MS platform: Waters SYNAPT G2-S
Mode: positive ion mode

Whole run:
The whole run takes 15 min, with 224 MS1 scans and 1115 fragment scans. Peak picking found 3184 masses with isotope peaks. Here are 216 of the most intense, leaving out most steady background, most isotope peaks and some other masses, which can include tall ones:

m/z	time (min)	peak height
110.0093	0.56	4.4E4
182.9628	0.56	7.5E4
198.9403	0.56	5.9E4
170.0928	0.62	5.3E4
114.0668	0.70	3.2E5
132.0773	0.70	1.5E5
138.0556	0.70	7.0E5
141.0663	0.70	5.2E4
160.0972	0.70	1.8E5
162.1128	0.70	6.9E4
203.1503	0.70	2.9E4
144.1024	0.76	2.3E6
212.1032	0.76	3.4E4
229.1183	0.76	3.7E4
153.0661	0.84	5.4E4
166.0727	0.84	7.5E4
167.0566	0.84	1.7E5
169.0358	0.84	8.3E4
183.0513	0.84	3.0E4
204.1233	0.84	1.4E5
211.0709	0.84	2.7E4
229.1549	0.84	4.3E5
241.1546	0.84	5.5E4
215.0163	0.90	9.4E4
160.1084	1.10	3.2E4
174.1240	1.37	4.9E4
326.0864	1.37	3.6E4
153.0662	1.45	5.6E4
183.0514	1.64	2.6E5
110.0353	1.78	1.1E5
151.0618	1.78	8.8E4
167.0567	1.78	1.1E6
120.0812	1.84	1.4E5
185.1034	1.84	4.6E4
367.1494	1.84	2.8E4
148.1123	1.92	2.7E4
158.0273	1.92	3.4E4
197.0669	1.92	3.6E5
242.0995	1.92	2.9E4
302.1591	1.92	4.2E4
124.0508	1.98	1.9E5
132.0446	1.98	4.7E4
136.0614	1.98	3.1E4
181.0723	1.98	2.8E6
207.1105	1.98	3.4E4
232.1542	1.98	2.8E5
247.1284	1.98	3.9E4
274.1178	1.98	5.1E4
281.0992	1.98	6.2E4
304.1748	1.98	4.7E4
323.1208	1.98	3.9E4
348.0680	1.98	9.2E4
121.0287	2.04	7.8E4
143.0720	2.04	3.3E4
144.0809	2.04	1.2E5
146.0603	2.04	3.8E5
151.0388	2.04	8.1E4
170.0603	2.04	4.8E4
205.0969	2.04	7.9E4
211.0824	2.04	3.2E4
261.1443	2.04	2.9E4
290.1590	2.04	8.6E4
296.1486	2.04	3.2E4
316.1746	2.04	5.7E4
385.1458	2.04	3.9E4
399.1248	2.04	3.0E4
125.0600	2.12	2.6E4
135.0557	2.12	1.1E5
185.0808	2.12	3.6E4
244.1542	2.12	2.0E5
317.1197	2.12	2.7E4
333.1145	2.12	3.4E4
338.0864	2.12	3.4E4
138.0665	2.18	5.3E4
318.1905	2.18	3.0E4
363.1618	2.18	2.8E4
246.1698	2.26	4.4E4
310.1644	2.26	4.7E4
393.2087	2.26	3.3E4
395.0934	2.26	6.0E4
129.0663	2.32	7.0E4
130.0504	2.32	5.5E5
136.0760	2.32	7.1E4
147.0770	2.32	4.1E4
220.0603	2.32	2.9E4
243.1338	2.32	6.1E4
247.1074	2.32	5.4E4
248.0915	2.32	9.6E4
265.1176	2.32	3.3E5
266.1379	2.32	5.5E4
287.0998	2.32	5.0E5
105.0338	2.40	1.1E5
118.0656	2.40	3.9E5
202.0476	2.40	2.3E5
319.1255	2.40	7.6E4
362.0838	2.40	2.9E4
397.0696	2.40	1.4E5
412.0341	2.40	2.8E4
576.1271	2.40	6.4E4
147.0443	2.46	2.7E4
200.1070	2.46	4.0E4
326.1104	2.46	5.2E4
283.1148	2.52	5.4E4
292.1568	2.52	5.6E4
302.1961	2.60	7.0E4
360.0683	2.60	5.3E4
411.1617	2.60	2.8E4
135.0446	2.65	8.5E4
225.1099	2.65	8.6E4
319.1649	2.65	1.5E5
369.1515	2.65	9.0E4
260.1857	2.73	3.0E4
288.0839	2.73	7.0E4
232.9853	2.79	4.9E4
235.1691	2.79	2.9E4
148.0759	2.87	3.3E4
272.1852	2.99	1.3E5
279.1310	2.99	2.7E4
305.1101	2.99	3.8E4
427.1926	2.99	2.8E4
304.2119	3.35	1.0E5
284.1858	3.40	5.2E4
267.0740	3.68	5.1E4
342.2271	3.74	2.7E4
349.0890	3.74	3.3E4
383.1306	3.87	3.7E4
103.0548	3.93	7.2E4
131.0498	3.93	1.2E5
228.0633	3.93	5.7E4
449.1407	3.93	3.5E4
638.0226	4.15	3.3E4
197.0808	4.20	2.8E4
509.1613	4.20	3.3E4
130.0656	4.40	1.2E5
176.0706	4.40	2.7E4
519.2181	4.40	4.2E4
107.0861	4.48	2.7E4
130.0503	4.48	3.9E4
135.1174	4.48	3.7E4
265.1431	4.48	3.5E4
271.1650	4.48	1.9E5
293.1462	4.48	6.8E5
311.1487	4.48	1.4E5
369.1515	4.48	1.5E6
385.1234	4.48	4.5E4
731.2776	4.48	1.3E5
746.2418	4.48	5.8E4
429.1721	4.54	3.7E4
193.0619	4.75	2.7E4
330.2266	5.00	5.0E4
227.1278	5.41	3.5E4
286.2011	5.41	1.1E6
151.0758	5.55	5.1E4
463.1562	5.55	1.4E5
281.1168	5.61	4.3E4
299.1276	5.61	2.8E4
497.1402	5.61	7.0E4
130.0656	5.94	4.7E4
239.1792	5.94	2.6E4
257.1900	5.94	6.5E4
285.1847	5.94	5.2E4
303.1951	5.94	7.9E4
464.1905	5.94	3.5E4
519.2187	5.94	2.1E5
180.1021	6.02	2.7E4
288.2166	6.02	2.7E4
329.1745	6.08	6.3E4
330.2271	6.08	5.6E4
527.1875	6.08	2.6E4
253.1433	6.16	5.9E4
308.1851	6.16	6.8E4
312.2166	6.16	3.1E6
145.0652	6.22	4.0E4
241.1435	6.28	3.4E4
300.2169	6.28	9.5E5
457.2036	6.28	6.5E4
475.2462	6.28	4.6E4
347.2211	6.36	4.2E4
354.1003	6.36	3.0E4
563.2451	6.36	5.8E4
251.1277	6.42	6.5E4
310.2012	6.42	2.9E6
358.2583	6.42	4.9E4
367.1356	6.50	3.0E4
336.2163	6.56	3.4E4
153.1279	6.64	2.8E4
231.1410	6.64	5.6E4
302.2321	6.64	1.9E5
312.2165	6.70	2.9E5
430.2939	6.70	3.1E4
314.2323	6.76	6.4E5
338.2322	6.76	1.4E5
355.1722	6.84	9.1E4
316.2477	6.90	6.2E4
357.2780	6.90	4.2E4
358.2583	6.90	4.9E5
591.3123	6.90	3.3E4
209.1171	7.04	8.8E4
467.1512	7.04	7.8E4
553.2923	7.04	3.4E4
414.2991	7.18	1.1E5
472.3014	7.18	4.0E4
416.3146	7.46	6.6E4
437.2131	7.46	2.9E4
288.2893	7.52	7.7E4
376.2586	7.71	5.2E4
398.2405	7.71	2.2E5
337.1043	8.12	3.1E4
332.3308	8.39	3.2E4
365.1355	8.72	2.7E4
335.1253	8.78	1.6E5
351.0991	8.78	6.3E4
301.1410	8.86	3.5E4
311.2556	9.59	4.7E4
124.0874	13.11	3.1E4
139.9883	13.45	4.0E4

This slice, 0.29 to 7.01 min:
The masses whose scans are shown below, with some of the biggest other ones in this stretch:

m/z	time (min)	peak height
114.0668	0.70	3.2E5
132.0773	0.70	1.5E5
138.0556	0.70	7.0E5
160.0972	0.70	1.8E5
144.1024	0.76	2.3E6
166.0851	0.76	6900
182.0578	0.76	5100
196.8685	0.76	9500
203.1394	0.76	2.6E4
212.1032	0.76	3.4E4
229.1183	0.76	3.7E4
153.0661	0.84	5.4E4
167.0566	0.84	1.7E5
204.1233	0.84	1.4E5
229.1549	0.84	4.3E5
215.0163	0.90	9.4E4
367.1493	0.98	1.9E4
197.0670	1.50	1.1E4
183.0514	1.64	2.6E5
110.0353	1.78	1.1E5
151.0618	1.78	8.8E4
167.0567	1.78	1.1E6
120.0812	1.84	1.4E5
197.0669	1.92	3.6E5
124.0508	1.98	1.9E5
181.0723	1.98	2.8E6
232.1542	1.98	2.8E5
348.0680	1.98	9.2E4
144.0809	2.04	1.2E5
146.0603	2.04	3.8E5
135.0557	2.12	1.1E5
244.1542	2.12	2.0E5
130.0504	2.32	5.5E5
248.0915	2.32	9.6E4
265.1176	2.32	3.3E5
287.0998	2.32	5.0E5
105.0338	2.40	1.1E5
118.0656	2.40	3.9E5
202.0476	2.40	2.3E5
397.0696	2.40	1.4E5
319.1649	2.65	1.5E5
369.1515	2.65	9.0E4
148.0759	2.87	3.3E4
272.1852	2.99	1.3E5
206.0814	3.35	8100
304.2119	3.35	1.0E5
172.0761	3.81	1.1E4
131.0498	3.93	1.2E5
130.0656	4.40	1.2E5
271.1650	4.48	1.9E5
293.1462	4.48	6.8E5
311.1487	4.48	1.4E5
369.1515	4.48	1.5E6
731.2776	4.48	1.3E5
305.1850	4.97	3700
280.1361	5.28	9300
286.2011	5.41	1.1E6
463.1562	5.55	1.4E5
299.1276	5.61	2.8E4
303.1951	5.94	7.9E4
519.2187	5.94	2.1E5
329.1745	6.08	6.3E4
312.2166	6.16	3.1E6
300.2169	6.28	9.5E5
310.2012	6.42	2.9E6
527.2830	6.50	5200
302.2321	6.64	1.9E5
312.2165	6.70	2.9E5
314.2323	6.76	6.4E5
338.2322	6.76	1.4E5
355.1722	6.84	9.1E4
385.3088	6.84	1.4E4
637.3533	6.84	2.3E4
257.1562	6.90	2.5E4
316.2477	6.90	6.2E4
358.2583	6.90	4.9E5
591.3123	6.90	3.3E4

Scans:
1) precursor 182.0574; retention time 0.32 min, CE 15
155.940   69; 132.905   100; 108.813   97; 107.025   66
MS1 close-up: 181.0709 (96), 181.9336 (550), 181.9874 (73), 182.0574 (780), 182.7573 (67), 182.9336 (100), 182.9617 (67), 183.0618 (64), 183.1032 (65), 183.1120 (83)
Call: Ion formula probably C7H13KNO2+. This ion alone may not settle the call. Much of the strong signal is not assigned to this ion. The spectrum may be mixed.

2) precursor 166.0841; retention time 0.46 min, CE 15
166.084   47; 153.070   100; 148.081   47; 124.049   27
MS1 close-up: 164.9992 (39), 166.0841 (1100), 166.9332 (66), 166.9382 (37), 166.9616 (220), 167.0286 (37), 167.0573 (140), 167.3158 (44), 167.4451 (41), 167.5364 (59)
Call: Elutes with scan 1, and together they fit one molecule, C7H13NO2, as [M+K]+ there and [M+Na]+ here. The ion is then C7H13NNaO2+.

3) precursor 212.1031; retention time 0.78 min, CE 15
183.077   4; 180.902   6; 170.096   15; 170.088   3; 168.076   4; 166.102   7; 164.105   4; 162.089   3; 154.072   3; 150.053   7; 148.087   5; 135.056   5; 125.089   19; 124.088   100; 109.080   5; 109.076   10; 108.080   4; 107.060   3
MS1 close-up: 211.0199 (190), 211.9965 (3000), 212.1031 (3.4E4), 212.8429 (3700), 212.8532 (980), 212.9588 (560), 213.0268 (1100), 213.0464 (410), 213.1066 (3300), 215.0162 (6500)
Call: C9H14N3O3+; most likely C9H13N3O3 as [M+H]+. No structure assigned. Likely class: Carboxylic acids and derivatives. A better scan would help confirm this.

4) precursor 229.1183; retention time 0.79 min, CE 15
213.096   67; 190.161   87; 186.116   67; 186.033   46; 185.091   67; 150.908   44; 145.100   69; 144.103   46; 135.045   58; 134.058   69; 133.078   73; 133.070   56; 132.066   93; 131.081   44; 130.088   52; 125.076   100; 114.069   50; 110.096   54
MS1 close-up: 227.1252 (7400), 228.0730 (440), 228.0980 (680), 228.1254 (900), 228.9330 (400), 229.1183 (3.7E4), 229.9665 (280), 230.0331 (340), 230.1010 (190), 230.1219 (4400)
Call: Ion formula probably C10H17N2O4+. A better scan would help confirm this. Much of the strong signal is not assigned to this ion.

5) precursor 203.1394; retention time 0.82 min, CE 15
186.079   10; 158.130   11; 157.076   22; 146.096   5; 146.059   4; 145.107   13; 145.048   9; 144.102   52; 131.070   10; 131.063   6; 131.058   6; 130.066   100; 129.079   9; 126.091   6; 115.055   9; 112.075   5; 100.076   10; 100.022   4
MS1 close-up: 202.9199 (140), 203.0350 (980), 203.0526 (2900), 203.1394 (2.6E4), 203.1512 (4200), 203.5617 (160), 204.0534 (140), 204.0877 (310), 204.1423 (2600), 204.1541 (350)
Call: Ion formula probably C9H19N2O3+. A better scan would help confirm this. Much of the strong signal is not assigned to this ion.

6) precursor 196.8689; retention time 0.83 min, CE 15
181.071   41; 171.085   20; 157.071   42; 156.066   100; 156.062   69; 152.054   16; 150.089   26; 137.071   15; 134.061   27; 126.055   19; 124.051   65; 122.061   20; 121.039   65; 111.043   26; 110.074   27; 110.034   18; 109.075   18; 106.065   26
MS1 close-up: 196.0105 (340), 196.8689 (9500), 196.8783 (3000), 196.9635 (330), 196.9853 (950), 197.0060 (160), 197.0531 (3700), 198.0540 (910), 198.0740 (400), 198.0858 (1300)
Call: No confident match or formula. The spectrum may be mixed.

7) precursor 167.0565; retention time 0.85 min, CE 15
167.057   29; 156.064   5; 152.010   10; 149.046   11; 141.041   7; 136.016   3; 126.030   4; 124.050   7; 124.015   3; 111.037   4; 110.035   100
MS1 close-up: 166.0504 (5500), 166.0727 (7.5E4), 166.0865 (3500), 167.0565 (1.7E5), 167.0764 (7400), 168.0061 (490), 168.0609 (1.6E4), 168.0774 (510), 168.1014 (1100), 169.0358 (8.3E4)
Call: Tentatively 1-Methylxanthine, Cn1c(=O)[nH]c2nc[nH]c2c1=O (C6H6N4O2, [M+H]+). Likely class: Imidazopyrimidines.
Chance of each structure for C6H6N4O2 [M+H]+:
  1-Methylxanthine, Cn1c(=O)[nH]c2nc[nH]c2c1=O 64%
  3-imino-5-methylpyrrolo[3,4-c]pyrazole-4,6-diol, Cn1c(O)c2c(c1O)C(=N)N=N2 5%
  something else 31%

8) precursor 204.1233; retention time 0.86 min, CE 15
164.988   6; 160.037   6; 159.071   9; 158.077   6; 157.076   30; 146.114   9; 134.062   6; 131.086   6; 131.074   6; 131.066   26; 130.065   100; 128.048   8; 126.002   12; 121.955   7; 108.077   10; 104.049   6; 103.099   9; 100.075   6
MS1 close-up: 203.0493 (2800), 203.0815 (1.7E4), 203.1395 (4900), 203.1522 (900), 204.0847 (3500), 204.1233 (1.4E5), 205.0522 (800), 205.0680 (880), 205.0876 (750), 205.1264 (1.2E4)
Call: Ion formula probably C9H18NO4+. A better scan would help confirm this.

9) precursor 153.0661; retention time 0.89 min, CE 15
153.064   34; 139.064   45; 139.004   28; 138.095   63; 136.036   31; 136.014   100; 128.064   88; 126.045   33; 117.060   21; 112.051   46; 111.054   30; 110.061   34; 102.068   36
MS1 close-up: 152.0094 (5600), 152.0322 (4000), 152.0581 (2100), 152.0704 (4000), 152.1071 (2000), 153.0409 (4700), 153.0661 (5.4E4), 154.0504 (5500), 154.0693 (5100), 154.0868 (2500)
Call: Composition C7H9N2O2+; not identified further. A better scan would help confirm this. Much of the strong signal is not assigned to this ion.

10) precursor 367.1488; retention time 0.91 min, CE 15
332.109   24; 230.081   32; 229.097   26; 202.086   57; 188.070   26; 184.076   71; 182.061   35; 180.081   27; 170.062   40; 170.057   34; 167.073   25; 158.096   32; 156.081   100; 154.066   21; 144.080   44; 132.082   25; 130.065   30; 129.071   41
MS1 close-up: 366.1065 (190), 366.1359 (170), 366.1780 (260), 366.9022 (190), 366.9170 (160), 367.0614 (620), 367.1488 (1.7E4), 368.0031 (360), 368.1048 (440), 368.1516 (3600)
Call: Possibly a dimer of the ion at 184.076. Small ions: 158.096 C11H12N+, 156.081 C11H10N+, 132.082 C9H10N+, 129.071 C10H9+.

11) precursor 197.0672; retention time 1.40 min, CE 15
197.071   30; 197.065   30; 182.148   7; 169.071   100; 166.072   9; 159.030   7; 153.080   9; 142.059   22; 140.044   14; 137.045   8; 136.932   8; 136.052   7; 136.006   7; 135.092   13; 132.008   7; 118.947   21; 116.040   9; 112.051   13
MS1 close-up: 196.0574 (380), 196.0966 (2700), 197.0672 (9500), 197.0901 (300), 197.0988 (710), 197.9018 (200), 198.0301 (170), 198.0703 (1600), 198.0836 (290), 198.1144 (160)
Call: Composition C7H9N4O3+; not identified further.
Chance of each structure for C7H8N4O3 [M+H]+:
  1,3-dimethyluric acid, Cn1c(=O)c2[nH]c(=O)[nH]c2n(C)c1=O 43%
  1,9-dimethyluric acid, Cn1c(=O)[nH]c2c([nH]c(=O)n2C)c1=O 20%
  1,7-dimethyluric acid, Cn1c(=O)[nH]c2[nH]c(=O)n(C)c2c1=O 7%
  something else 30%

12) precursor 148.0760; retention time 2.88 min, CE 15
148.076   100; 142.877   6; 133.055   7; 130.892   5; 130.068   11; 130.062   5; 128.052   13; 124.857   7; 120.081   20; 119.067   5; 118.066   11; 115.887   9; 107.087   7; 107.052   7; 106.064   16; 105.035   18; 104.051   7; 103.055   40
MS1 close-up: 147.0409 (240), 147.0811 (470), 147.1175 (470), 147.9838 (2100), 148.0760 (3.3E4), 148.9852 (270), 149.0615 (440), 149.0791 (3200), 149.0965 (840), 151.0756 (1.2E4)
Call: Composition C9H10NO+; not identified further.
Chance of each structure for C9H9NO [M+H]+:
  3-methyl-2-oxindole, CC1C(O)=Nc2ccccc21 14%
  1,1a,2,3-tetrahydrocyclopropa[c]indol-7-one, O=C1C=CC=C2NCC3CC123 4%
  something else 82%

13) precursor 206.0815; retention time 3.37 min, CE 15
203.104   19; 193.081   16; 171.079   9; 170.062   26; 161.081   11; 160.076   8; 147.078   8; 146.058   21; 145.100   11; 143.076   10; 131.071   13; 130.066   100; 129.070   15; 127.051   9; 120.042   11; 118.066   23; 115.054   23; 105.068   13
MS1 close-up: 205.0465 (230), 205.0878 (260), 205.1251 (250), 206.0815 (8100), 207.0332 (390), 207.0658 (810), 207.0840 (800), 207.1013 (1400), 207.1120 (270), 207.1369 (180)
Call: Composition C11H12NO3+; not identified further. Likely class: Indoles and derivatives.
Chance of each structure for C11H11NO3 [M+H]+:
  Indolelactic acid, O=C(O)C(O)Cc1c[nH]c2ccccc12 34%
  something else 66%

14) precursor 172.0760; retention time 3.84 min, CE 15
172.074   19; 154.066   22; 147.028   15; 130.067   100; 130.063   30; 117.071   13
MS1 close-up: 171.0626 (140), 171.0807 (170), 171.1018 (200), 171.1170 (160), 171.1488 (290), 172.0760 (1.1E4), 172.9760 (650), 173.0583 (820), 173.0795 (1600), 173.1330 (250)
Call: Ion formula probably C11H10NO+.
Chance of each structure for C11H9NO [M+H]+:
  O=C1CC23c4ccccc4NC2C13 14%
  something else 86%

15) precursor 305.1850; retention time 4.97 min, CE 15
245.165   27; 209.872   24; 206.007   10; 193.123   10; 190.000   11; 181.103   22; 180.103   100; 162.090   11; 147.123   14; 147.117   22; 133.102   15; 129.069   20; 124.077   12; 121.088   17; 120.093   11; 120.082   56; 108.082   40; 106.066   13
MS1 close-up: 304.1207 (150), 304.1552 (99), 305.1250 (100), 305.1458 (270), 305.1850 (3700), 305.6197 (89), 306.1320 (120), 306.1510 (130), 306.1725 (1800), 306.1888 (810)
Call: Level 4: C17H24N2O3 | [M+H]+.

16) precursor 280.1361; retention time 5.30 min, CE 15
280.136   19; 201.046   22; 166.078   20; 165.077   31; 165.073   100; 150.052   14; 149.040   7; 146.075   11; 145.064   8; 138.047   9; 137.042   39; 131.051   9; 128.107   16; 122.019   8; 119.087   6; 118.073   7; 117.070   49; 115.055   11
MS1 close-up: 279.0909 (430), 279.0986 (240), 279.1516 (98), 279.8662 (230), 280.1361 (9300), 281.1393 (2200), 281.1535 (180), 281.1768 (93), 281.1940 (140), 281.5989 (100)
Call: C15H21NO2S, seen as [M+H]+; assigned to 2-Methyl-4'-(methylthio)-2-morpholinopropiophenone, CSc1ccc(C(=O)C(C)(C)N2CCOCC2)cc1.
Chance of each structure for C15H21NO2S [M+H]+:
  2-Methyl-4'-(methylthio)-2-morpholinopropiophenone, CSc1ccc(C(=O)C(C)(C)N2CCOCC2)cc1 97%
  something else 3%

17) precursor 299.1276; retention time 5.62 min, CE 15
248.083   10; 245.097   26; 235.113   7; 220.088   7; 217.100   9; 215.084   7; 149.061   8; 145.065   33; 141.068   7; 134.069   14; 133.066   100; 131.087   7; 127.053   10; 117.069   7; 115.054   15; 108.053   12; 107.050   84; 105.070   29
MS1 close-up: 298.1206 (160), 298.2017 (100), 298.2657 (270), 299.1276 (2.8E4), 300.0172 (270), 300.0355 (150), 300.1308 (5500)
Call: [M+H]+ of C18H18O4. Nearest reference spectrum Enterolactone, O=C1OCC(Cc2cccc(O)c2)C1Cc1cccc(O)c1; the fit is partial, so an isomer is as likely.

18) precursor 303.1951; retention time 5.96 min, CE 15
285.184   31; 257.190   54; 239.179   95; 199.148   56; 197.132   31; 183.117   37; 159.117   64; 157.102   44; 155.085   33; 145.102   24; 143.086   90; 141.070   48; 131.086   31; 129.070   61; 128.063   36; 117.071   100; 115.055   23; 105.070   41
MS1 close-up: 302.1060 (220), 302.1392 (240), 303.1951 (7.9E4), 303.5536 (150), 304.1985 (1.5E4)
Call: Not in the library, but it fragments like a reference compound (CC=C(C)C1C(C)=CC2C(O)CCC(C)C2C1=CC=CCC(=O)O) offset by -28.0313 = -C2H4. (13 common, 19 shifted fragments) Ion C19H27O3+, neutral C19H26O3. The scaffold is a hypothesis.

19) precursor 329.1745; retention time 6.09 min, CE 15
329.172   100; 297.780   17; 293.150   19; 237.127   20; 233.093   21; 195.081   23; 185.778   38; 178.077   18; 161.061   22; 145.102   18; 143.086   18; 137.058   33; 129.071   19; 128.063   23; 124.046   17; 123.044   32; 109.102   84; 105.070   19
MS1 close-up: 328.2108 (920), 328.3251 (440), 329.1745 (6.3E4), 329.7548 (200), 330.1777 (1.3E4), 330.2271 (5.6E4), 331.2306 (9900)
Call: Composition C20H25O4+; not identified further.

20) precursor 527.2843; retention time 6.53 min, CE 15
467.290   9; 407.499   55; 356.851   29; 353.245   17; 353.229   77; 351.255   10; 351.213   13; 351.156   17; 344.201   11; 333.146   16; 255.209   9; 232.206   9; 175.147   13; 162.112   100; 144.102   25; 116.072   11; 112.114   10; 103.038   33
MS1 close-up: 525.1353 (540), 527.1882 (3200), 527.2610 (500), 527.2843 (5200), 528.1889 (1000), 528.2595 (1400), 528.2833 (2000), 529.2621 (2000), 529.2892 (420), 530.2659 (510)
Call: Small ions: 116.072 C5H10NO2+, 103.038 C4H7O3+. The spectrum may be mixed.

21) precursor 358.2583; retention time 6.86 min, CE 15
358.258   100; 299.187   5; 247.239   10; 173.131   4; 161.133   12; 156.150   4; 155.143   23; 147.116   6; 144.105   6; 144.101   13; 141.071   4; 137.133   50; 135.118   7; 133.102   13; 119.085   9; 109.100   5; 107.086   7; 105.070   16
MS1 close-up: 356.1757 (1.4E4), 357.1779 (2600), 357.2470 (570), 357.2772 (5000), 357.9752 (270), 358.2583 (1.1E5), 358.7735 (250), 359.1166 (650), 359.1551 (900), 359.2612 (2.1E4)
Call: C19H36NO5+; most likely C19H35NO5 as [M+H]+. No structure assigned. A better scan would help confirm this.

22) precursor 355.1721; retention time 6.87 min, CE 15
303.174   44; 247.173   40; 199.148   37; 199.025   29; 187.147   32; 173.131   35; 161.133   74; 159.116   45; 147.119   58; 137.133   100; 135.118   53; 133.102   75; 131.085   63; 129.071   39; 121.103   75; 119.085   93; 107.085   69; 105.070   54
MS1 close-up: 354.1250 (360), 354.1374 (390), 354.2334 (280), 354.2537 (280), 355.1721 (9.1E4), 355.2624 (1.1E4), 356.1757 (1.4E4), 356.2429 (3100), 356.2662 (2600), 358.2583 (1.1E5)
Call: C16H28NaO7+; most likely C16H28O7 as [M+Na]+. No structure assigned. A better scan would help confirm this.
Chance of each structure for C16H28O7 [M+Na]+:
  CC1CCC(C(C)C)C(OC2OC(C(=O)O)C(O)C(O)C2O)C1 23%
  something else 77%

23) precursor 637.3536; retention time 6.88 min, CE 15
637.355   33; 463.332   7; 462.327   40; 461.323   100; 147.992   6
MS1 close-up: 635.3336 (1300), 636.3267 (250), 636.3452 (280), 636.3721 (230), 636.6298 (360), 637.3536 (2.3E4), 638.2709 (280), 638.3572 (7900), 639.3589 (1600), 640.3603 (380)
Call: Ion formula probably C32H54NaO11+. A better scan would help confirm this.

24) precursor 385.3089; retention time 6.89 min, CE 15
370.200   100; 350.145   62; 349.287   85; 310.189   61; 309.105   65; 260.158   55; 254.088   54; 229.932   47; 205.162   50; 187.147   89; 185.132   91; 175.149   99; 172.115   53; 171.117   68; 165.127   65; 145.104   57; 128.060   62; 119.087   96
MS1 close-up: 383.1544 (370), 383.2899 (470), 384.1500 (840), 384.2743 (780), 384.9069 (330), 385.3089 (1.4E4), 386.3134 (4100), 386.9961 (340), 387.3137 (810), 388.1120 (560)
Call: Composition C26H41O2+; not identified further. A better scan would help confirm this. Much of the strong signal is not assigned to this ion.

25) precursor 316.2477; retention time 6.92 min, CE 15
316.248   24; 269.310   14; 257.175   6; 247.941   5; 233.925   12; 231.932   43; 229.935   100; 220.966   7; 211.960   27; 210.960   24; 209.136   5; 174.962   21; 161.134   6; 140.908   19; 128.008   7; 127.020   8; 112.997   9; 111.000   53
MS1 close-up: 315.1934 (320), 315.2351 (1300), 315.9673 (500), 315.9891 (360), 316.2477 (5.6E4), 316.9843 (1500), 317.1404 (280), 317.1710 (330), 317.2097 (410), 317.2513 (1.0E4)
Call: Ion formula probably C17H34NO4+. Much of the strong signal is not assigned to this ion.

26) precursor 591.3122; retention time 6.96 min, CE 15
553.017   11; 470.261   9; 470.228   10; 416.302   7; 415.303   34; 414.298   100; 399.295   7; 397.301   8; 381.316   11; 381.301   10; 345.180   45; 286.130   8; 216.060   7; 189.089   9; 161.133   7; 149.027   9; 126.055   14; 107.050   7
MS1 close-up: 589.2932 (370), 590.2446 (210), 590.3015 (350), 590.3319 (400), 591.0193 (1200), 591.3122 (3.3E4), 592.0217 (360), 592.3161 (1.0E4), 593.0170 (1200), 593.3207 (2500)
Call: [M+Na]+ of C30H48O10; a weak lead is CC(CCC(=O)O)C1CCC2C3C(O)CC4CC(OC5OC(C(=O)O)C(O)C(O)C5O)CCC4(C)C3CCC12C or something close to it. A better scan would help confirm this.

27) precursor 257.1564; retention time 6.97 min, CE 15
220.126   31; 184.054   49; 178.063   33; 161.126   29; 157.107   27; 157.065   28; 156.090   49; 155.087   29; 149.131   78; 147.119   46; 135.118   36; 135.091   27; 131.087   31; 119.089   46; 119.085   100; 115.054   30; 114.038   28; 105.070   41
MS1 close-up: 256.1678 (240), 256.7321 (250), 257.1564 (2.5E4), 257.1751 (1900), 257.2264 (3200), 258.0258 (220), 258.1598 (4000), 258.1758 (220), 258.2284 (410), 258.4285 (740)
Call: Small ions: 135.118 C10H15+, 105.070 C8H9+.

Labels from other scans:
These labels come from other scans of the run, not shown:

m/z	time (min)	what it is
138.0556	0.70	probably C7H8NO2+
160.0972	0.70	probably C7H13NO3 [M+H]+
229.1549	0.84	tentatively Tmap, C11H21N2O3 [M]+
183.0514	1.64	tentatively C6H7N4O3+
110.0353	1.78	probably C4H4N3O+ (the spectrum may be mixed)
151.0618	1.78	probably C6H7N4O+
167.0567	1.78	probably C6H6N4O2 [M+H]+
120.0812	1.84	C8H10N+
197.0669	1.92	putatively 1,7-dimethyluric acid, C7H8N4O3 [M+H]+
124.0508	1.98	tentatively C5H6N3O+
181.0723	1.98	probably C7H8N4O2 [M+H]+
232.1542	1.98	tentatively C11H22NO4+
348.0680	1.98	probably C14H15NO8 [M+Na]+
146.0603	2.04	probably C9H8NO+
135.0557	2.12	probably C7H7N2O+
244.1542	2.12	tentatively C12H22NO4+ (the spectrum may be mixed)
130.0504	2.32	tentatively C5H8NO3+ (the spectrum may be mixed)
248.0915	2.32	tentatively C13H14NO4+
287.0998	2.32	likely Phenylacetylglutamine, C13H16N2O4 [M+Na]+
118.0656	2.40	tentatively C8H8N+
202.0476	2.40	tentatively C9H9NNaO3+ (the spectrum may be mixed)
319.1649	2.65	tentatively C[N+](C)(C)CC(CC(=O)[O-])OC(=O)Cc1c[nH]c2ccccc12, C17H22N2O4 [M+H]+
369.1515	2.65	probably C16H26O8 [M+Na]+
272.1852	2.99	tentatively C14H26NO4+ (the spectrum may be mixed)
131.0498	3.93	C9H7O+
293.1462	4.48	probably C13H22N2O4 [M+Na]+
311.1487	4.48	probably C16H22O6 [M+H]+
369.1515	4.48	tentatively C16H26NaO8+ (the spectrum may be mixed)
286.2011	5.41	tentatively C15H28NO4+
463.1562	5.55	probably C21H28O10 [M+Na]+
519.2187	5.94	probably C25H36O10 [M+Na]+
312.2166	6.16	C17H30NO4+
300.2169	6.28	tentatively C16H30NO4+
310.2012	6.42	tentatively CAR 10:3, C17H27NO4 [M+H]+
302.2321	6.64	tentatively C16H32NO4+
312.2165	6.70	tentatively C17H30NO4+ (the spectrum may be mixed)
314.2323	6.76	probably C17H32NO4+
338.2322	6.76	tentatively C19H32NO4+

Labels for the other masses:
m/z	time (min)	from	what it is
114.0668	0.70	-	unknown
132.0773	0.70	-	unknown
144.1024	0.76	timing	probably [M+H]+ of the molecule that gives 166.0851 (tentatively C7H13NO2)
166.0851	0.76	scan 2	tentatively C7H13NNaO2+ (the spectrum may be mixed), which with 144.1024 and 182.0578 fits [M+Na]+ of C7H13NO2
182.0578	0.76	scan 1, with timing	probably [M+K]+ of the molecule that gives 166.0851 (tentatively C7H13NO2)
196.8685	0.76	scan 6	unknown
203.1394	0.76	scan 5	tentatively C9H19N2O3+ (the spectrum may be mixed)
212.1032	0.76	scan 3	probably C9H13N3O3 [M+H]+
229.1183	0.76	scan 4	tentatively C10H17N2O4+ (the spectrum may be mixed)
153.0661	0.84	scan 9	probably C7H9N2O2+ (the spectrum may be mixed)
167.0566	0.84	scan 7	tentatively 1-Methylxanthine, C6H6N4O2 [M+H]+
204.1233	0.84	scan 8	tentatively C9H18NO4+
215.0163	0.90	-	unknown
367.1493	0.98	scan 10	unknown
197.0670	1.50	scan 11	C7H9N4O3+
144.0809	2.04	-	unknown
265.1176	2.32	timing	probably [M+H]+ of the molecule that gives 287.0998 (likely Phenylacetylglutamine)
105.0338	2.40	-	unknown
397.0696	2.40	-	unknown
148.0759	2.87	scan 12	C9H10NO+
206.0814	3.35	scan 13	C11H12NO3+
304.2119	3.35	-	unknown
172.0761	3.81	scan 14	tentatively C11H10NO+
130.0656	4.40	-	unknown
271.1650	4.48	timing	probably [M+H]+ of the molecule that gives 293.1462 (C13H22N2O4)
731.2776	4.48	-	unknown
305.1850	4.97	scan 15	probably C17H24N2O3 [M+H]+
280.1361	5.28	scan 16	2-Methyl-4'-(methylthio)-2-morpholinopropiophenone, C15H21NO2S [M+H]+, usually a lab contaminant
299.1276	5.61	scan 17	tentatively Enterolactone or an isomer, C18H18O4 [M+H]+
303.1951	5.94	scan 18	C19H27O3+
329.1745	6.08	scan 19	C20H25O4+
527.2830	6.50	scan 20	unknown
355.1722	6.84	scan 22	probably C16H28O7 [M+Na]+
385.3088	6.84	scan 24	probably C26H41O2+ (the spectrum may be mixed)
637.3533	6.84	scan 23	tentatively C32H54NaO11+
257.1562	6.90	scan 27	unknown
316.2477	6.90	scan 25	tentatively C17H34NO4+ (the spectrum may be mixed)
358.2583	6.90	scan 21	probably C19H35NO5 [M+H]+
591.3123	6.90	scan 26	tentatively CC(CCC(=O)O)C1CCC2C3C(O)CC4CC(OC5OC(C(=O)O)C(O)C(O)C5O)CCC4(C)C3CCC12C or an isomer, C30H48O10 [M+Na]+

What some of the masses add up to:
- At 0.76 min, 3 masses probably come from one molecule, C7H13NO2: 166.0851 [M+Na]+, 144.1024 [M+H]+ and 182.0578 [M+K]+.
- At 2.32 min, 2 masses probably come from one molecule, likely Phenylacetylglutamine (C13H16N2O4): 287.0998 [M+Na]+ and 265.1176 [M+H]+.
- At 4.48 min, 2 masses probably come from one molecule, C13H22N2O4: 293.1462 [M+Na]+ and 271.1650 [M+H]+.